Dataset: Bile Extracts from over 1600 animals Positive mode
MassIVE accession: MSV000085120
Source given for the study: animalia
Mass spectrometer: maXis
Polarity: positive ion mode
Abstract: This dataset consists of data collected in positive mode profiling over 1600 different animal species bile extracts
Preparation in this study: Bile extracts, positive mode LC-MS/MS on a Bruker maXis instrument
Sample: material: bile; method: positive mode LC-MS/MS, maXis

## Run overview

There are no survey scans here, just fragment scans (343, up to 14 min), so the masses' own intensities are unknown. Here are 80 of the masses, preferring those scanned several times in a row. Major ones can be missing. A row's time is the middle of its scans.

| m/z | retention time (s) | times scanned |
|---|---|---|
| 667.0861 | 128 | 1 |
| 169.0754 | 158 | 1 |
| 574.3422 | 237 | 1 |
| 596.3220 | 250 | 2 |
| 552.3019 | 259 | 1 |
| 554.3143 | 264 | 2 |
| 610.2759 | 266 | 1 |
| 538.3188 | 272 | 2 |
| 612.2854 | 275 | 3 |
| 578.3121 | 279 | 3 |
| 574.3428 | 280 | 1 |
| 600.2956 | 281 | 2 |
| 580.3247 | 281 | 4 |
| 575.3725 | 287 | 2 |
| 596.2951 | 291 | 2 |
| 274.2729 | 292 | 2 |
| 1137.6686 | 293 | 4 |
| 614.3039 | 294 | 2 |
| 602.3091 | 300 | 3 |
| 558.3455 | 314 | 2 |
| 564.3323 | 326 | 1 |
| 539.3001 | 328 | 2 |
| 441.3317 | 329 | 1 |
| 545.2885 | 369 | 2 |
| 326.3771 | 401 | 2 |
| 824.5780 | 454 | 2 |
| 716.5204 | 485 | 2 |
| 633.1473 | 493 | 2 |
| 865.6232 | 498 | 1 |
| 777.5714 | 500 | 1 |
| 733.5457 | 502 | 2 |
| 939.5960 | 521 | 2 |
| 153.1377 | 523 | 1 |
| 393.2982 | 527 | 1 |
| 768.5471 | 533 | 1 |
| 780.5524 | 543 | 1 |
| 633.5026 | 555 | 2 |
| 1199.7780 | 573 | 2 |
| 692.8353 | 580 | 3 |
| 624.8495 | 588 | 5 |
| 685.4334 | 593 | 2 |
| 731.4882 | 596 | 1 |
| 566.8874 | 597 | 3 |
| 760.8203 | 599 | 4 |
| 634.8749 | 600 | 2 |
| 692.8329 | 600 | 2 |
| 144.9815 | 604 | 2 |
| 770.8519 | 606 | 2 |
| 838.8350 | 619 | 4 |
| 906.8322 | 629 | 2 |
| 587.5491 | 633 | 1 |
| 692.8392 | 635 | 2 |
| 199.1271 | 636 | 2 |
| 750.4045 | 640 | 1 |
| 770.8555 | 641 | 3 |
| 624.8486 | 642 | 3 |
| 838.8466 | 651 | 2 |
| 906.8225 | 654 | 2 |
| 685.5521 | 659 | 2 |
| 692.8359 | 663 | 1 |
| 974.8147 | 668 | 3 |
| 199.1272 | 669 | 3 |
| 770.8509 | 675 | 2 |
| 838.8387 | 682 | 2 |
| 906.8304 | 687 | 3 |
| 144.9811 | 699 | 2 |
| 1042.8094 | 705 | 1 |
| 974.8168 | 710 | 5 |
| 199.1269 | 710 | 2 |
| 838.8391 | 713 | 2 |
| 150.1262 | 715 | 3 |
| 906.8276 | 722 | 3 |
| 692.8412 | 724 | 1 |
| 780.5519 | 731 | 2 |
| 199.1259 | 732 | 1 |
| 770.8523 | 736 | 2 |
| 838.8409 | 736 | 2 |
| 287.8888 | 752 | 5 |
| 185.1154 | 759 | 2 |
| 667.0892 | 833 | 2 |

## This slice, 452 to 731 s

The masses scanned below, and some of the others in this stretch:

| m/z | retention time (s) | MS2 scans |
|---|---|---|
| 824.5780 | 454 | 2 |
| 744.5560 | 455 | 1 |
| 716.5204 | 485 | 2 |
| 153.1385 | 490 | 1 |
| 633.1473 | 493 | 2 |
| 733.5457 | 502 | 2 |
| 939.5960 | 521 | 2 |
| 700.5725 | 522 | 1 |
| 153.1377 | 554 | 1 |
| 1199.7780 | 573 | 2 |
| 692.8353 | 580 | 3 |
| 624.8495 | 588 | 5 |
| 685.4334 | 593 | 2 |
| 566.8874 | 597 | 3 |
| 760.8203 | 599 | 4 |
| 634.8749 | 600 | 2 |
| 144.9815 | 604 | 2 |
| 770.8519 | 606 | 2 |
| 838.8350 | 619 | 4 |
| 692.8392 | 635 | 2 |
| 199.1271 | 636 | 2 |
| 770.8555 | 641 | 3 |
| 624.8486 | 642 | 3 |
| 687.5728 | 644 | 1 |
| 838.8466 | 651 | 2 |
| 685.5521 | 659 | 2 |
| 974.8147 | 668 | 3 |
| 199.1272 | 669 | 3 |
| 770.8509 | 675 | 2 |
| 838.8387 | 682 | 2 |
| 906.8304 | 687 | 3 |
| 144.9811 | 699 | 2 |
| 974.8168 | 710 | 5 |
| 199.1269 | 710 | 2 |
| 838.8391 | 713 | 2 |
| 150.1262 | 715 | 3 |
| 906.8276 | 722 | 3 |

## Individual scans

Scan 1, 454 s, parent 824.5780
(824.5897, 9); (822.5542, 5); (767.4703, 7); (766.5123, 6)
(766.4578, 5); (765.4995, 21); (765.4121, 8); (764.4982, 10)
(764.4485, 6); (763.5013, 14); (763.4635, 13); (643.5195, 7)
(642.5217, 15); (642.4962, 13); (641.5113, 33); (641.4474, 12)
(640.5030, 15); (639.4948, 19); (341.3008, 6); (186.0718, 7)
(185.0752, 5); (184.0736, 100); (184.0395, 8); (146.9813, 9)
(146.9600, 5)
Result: Likely the lipid PC 38:5;O (C46H82NO9P, [M+H]+).
Peak formulas, by exact mass:
m/z 765.4995 C43H74O9P+ loss of C3H9N
m/z 184.0395 C11H6NO2+

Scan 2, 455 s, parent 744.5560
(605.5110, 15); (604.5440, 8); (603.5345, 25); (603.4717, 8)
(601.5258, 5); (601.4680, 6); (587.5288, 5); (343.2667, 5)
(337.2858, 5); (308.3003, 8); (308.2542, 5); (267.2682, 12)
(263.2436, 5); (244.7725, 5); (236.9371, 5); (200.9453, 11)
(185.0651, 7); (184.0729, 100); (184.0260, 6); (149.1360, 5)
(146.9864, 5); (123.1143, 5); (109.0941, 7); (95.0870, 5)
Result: Tentative composition C41H79NO8P+. Class: Glycerophospholipids.
Peak formulas, by exact mass:
m/z 605.5110 C38H69O5+ loss of C3H10NO3P
m/z 604.5440 C35H75NO4P+ loss of C6H4O4
m/z 603.5345 C39H71O4+ loss of C2H8NO4P
m/z 603.4717 C34H68O6P+ loss of C7H11NO2
m/z 267.2682 C18H35O+
m/z 184.0729 C5H15NO4P+
m/z 95.0870 C7H11+

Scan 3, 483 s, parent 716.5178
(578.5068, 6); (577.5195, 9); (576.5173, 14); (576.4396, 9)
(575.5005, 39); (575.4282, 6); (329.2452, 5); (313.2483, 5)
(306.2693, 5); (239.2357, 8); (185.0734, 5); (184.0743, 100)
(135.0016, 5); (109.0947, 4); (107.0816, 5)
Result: Composition C39H75NO8P+; not identified further. Class: Glycerophospholipids.
Peak formulas, by exact mass:
m/z 577.5195 C37H69O4+ loss of C2H6NO4P
m/z 576.4396 C31H63NO6P+ loss of C8H12O2
m/z 575.5005 C37H67O4+ loss of C2H8NO4P
m/z 329.2452 C22H33O2+
m/z 239.2357 C16H31O+

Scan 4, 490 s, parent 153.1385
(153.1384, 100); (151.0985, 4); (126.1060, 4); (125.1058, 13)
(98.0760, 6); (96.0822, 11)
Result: Composition C9H17N2+; not identified further. Class: Azepanes.
Peak formulas, by exact mass:
m/z 153.1384 precursor
m/z 125.1058 C7H13N2+ loss of C2H4
m/z 96.0822 C6H10N+ loss of C3H7N

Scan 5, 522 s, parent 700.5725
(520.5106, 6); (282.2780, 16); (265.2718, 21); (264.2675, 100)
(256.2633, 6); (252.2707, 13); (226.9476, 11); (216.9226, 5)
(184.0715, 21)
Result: Fragments are those of a hexosylceramide. Mass fits HexCer 18:1;O2/16:0, C40H77NO8, as [M+H]+.
Peak formulas, by exact mass:
m/z 520.5106 C34H66NO2+ loss of C6H12O6
m/z 282.2780 C18H36NO+
m/z 264.2675 C18H34N+
m/z 256.2633 C16H34NO+

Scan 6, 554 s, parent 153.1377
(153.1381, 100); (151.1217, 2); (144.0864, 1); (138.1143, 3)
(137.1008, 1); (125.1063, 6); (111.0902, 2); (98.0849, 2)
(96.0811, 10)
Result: Composition C9H17N2+; not identified further. Class: Azepanes.
Peak formulas, by exact mass:
m/z 153.1381 precursor
m/z 125.1063 C7H13N2+ loss of C2H4
m/z 111.0902 C6H11N2+ loss of C3H6
m/z 96.0811 C6H10N+ loss of C3H7N

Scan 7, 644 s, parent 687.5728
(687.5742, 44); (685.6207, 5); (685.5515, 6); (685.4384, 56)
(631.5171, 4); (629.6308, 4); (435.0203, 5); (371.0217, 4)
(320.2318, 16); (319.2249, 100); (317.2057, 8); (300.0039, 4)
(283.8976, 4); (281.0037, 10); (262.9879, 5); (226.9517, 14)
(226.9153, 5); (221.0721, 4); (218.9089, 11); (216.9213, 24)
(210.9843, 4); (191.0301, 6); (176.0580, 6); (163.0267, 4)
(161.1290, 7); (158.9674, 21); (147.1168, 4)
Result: Tentative composition C42H80KO4+. This ion alone may not settle the call.

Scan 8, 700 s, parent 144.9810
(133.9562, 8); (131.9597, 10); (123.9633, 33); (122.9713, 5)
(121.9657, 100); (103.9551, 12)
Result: Reads as inorganic or metal-containing ion.

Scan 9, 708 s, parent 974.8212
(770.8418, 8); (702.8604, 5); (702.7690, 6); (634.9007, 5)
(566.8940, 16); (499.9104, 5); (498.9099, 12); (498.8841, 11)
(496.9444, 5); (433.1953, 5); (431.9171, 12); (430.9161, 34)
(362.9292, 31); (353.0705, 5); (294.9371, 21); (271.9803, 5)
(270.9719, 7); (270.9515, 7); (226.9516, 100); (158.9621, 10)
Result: Likely salt cluster ion: C14H10O24F6Na13+. This scan alone may not settle the call.

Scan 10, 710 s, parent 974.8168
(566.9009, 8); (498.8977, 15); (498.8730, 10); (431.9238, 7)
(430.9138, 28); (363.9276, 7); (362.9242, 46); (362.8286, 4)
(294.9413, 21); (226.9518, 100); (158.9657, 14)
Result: Tentative composition C63H108NO6+. This scan alone may not settle the call. Much of the strong signal is not assigned to this ion.

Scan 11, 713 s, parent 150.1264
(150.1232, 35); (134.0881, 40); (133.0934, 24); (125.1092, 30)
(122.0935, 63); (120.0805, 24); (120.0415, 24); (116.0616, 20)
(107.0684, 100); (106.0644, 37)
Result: Composition C10H16N+; not identified further. This scan alone may not settle the call. Much of the strong signal is not assigned to this ion.

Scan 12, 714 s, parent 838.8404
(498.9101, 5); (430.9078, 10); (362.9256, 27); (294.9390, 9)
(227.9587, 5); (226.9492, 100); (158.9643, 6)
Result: Reads as salt cluster ion.

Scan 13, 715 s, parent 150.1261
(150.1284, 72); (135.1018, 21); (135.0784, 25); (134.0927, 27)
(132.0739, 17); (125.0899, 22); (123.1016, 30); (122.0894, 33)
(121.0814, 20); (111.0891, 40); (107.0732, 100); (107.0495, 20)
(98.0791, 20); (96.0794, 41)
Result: Composition C10H16N+; not identified further. This scan alone may not settle the call. Much of the strong signal is not assigned to this ion.

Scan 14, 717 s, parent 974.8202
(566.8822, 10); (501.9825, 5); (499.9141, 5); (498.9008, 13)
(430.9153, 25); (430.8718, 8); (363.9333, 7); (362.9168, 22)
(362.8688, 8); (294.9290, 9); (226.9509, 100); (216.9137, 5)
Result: Tentative composition C63H108NO6+. This scan alone may not settle the call. Much of the strong signal is not assigned to this ion.

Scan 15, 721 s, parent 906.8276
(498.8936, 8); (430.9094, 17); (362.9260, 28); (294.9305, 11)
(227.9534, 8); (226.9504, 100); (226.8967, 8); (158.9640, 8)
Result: Reads as salt cluster ion.

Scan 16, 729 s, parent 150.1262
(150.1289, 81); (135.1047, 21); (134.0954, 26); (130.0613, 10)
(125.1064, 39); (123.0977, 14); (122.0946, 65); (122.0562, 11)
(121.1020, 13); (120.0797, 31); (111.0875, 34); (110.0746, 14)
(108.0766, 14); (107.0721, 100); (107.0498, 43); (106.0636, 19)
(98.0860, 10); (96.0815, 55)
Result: Composition C10H16N+; not identified further.
Peak formulas, by exact mass:
m/z 150.1289 precursor
m/z 134.0954 C9H12N+ loss of CH4
m/z 121.1020 C9H13+ loss of CH3N
m/z 120.0797 C8H10N+ loss of C2H6
m/z 106.0636 C7H8N+ loss of C3H8
m/z 96.0815 C6H10N+ loss of C4H6

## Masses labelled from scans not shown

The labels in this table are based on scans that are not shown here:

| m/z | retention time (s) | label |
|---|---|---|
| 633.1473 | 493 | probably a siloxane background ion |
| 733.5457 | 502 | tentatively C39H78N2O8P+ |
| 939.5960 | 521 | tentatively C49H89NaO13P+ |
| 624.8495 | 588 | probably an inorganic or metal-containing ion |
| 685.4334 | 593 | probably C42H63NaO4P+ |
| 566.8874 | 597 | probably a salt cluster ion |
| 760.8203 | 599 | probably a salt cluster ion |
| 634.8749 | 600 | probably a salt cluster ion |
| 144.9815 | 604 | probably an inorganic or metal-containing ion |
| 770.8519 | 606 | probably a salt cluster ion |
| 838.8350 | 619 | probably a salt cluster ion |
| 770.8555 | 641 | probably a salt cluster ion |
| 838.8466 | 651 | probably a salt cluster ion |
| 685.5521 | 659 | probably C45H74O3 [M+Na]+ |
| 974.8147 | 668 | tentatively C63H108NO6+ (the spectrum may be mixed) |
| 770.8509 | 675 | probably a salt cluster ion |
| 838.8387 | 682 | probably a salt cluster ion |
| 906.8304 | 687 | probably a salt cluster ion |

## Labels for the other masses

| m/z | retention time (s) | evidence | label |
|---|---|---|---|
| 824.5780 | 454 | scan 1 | likely PC 38:5;O, C46H82NO9P [M+H]+ |
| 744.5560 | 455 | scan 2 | tentatively C41H79NO8P+ |
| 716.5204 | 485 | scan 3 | C39H75NO8P+ |
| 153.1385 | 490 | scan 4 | C9H17N2+ |
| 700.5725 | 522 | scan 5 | HexCer 18:1;O2/16:0, C40H77NO8 [M+H]+ |
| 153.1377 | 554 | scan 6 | C9H17N2+ |
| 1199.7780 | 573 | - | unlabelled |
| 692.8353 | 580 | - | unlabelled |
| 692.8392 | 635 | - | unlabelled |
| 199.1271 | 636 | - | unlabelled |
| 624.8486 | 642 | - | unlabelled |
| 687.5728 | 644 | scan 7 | tentatively C42H80KO4+ |
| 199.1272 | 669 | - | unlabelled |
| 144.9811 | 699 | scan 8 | probably an inorganic or metal-containing ion |
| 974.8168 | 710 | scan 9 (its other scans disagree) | probably a salt cluster ion |
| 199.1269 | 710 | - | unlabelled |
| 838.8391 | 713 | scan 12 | probably a salt cluster ion |
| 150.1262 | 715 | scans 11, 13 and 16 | probably C10H16N+ (the spectrum may be mixed) |
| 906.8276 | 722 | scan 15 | probably a salt cluster ion |